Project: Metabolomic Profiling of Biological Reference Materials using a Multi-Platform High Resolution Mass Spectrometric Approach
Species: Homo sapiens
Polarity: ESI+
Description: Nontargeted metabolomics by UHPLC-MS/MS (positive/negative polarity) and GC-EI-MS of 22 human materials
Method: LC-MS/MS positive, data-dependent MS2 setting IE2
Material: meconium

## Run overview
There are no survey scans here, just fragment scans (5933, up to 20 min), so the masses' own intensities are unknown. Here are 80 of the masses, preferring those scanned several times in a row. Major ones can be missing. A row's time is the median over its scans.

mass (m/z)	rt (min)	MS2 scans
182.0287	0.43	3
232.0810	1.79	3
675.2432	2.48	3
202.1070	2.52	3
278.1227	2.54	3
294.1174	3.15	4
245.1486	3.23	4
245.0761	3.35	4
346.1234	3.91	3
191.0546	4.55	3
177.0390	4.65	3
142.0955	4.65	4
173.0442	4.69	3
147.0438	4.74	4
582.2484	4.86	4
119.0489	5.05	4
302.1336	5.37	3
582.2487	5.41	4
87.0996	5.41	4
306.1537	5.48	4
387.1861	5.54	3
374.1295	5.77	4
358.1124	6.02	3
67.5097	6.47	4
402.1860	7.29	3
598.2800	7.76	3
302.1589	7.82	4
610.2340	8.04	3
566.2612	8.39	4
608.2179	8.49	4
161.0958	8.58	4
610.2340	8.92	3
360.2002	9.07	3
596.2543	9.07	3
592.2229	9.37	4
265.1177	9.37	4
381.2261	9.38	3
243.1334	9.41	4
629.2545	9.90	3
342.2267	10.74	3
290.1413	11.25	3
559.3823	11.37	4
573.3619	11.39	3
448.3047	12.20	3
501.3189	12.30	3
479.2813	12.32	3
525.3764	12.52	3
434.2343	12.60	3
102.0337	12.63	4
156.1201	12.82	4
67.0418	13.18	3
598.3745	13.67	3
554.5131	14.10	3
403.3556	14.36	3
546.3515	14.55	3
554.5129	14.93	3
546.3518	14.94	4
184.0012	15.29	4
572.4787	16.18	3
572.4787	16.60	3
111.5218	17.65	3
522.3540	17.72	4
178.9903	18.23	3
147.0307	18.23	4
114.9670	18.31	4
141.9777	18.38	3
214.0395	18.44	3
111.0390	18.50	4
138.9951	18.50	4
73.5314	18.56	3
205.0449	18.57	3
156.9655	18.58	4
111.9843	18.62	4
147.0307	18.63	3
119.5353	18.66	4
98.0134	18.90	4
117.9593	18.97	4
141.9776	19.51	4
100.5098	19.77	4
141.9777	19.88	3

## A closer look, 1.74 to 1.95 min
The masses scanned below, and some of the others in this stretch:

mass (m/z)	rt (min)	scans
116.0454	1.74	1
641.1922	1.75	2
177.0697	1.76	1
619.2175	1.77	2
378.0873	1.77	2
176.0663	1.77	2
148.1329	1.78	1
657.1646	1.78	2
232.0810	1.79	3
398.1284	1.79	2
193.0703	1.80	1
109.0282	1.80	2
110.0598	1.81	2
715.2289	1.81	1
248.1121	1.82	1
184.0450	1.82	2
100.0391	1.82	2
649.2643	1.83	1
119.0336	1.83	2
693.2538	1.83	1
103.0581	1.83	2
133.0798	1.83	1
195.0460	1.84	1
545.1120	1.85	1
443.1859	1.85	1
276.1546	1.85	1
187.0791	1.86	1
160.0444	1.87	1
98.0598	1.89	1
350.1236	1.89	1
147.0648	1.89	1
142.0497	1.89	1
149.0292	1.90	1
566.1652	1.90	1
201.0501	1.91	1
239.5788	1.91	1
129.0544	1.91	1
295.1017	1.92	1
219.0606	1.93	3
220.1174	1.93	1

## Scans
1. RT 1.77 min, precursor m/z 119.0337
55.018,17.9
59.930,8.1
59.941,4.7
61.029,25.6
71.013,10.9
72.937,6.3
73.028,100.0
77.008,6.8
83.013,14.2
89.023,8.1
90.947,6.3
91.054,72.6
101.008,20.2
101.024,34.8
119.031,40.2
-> Ion C4H7O4+, likely [M+H]+ of C4H6O4; structure open. A better scan would help confirm this. Confidence 0.81.
Peak assignments:
55.018 C3H3O+
61.029 C2H5O2+
71.013 C3H3O2+
73.028 C3H5O2+
83.013 C4H3O2+
89.023 C3H5O3+
101.024 C4H5O3+

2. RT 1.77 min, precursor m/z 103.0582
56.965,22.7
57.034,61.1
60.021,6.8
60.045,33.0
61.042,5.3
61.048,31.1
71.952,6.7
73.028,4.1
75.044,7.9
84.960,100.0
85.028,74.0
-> Ion C4H8NO2+, likely [M+H]+ of C4H7NO2; structure open. What was isolated is the M+1 isotope of that ion. Confidence 0.71.

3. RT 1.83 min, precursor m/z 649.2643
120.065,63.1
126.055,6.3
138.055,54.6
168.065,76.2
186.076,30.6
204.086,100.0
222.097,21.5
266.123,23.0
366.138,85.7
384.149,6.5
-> Low-mass fragments fit 168.065 C8H10NO3+, 138.055 C7H8NO2+, 126.055 C6H8NO2+, 120.065 C4H10NO3+. Formula: undetermined. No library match.

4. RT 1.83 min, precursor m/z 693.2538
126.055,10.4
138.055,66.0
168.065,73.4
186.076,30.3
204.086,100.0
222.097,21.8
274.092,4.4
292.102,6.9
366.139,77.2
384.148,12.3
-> Ion formula probably C25H45N2O20+. Confidence 0.67.
Peak assignments:
126.055 C6H8NO2+
138.055 C7H8NO2+
168.065 C8H10NO3+
186.076 C8H12NO4+
204.086 C8H14NO5+
222.097 C8H16NO6+
274.092 C11H16NO7+
292.102 C11H18NO8+
366.139 C14H24NO10+
384.148 C14H26NO11+

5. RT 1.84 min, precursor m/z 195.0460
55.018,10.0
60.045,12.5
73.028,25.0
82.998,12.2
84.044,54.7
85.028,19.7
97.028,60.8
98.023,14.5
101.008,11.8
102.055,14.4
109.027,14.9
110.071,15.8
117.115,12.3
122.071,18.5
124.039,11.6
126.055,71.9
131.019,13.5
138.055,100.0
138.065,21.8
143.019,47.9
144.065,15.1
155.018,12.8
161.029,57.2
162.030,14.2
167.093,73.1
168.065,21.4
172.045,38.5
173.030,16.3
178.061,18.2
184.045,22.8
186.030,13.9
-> Low-mass fragments fit 122.071 C6H8N3+, 97.028 C5H5O2+, 85.028 C4H5O2+, 55.018 C3H3O+. Formula: undetermined. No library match.

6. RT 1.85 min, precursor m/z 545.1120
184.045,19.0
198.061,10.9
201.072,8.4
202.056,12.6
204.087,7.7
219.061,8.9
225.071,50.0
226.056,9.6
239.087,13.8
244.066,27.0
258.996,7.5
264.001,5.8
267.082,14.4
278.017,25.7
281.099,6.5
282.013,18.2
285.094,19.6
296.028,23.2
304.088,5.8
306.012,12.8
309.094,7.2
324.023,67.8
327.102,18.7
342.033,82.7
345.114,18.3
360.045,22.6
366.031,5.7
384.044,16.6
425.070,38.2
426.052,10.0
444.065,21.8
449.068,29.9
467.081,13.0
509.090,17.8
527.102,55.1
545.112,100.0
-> Precursor loses H2O to 527.102, 2 H2O to 509.090, C8H13NO5 to 342.033. Candidate ion formulas, none certain: C27H21N4O7S+, score 0.18. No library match.

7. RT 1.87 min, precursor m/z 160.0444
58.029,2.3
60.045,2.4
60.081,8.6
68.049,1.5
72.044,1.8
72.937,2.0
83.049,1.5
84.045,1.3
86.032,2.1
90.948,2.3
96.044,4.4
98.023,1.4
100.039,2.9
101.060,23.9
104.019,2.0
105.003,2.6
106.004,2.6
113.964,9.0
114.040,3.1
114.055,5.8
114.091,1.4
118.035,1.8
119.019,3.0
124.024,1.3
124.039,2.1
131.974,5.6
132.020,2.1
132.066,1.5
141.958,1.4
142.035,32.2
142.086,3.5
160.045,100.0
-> Precursor loses H2O to 142.035. Low-mass fragments fit 114.055 C5H8NO2+, 101.060 C5H9O2+, 100.039 C4H6NO2+, 96.044 C5H6NO+, 72.044 C3H6NO+, 60.045 C2H6NO+, 58.029 C2H4NO+. Formula: undetermined. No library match.

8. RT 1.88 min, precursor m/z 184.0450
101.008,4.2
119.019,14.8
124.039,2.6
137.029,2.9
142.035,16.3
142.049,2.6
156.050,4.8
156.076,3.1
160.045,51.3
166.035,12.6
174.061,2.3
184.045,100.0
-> Precursor loses H2O to 166.035, C2H2O to 142.035. Formula: undetermined. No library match.

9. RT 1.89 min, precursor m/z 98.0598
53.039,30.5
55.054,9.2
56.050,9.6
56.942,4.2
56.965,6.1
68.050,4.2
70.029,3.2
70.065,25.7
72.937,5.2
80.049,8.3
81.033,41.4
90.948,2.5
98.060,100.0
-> Ion formula C5H8NO+; adduct and structure open. Confidence 1.00.
Peak assignments:
53.039 C4H5+
55.054 C4H7+
56.050 C3H6N+
68.050 C4H6N+
70.029 C3H4NO+
70.065 C4H8N+
80.049 C5H6N+
81.033 C5H5O+
98.060 C5H8NO+ precursor

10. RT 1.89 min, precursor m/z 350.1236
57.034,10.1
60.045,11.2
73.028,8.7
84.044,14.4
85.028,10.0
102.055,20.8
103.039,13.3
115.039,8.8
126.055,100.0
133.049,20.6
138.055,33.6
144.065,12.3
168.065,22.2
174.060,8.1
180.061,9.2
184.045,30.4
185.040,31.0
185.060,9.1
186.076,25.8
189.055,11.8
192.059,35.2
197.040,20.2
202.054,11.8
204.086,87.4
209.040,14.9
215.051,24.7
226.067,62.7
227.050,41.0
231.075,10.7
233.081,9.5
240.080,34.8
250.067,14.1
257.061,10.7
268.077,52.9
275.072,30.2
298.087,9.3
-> Low-mass fragments fit 168.065 C8H10NO3+, 144.065 C6H10NO3+, 138.055 C7H8NO2+, 133.049 C5H9O4+, 126.055 C6H8NO2+, 115.039 C5H7O3+, 103.039 C4H7O3+, 102.055 C4H8NO2+, 85.028 C4H5O2+, 84.044 C4H6NO+, 73.028 C3H5O2+, 60.045 C2H6NO+, 57.034 C3H5O+. Formula: undetermined. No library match.

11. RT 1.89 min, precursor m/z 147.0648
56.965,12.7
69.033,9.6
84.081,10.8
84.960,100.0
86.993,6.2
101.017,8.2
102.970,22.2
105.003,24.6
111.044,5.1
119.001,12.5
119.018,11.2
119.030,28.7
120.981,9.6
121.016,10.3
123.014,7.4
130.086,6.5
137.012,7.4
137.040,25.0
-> Low-mass fragments fit 84.081 C5H10N+, 69.033 C4H5O+. Formula: undetermined. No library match.

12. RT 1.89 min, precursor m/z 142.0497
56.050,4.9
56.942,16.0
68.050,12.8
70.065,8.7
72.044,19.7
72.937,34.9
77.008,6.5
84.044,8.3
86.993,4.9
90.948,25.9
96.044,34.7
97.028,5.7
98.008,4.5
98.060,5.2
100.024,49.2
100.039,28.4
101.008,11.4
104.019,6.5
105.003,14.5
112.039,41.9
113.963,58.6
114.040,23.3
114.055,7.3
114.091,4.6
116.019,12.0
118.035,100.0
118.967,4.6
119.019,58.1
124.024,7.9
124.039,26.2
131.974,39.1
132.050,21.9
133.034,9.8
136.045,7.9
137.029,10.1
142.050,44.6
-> Ion formula probably C6H8NO3+. Much of the strong signal is not assigned to this ion.

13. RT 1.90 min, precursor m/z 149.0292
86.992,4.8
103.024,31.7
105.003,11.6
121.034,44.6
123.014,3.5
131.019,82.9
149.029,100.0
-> Likely magnesium adduct ion: MgC3H9O5+. Confidence 0.51.

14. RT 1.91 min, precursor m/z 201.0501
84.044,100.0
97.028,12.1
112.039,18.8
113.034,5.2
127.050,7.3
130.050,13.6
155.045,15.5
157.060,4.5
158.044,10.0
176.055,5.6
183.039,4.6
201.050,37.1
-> Ion formula C7H9N2O5+; adduct and structure open. Confidence 0.99.
Peak assignments:
84.044 C4H6NO+
97.028 C5H5O2+
112.039 C5H6NO2+
113.034 C4H5N2O2+
127.050 C5H7N2O2+
130.050 C5H8NO3+
155.045 C6H7N2O3+
157.060 C6H9N2O3+
158.044 C6H8NO4+
183.039 C7H7N2O4+
201.050 C7H9N2O5+ precursor

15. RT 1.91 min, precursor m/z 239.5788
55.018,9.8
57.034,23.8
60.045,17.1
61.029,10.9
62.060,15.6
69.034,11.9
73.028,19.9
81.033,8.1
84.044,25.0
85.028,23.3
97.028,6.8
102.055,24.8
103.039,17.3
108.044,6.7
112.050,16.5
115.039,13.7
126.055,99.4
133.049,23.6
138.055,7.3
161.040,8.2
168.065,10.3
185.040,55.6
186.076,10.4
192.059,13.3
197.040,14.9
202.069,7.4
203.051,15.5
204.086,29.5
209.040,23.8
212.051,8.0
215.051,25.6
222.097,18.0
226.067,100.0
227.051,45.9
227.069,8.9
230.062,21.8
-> Formula: undetermined. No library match.

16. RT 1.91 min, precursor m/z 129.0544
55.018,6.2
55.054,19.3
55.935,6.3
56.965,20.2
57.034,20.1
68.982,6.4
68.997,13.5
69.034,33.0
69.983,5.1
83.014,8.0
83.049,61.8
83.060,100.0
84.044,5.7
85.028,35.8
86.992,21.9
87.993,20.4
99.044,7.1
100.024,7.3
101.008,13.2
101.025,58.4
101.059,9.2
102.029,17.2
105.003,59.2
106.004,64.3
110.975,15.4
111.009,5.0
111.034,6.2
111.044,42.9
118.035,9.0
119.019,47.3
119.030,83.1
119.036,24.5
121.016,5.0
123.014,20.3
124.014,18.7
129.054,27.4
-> Ion formula C6H9O3+; adduct and structure open. Possibly formed in the source. Much of the strong signal is not assigned to this ion.

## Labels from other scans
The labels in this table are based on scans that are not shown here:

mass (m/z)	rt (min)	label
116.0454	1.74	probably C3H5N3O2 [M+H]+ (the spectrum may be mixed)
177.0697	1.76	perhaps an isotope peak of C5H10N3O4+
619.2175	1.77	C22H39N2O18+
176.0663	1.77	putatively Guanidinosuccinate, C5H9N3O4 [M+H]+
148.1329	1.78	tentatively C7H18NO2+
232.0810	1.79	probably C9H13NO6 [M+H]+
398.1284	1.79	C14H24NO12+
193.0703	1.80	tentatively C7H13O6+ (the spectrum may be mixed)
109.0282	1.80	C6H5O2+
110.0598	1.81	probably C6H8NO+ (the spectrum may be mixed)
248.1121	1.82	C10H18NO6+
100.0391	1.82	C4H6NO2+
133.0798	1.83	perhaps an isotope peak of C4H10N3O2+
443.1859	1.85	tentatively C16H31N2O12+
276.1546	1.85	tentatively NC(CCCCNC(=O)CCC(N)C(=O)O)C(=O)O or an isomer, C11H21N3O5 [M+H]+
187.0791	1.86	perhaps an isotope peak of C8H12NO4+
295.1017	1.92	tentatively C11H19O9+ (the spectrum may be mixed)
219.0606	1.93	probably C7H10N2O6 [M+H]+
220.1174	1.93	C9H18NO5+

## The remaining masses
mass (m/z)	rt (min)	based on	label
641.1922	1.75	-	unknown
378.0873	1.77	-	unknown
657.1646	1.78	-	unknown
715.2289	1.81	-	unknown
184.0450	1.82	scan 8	unknown
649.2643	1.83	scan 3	unknown
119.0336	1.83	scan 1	probably C4H6O4 [M+H]+
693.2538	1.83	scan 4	tentatively C25H45N2O20+
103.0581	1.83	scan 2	perhaps an isotope peak of C4H8NO2+
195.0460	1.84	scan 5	unknown
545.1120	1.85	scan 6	unknown
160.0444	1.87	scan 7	unknown
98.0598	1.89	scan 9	C5H8NO+
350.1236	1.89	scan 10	unknown
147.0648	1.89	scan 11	unknown
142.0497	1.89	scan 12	tentatively C6H8NO3+ (the spectrum may be mixed)
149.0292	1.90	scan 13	probably a magnesium adduct ion
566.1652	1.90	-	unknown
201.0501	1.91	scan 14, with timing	probably [M+H-H2O]+ of the molecule that gives 219.0606 (C7H10N2O6)
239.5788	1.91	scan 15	unknown
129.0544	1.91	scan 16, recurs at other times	probably C6H9O3+ (the spectrum may be mixed) (perhaps background, or a peak's tail)

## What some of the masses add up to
- At 1.93 min, 2 masses probably come from one molecule, C7H10N2O6: 219.0606 [M+H]+ and 201.0501 [M+H-H2O]+.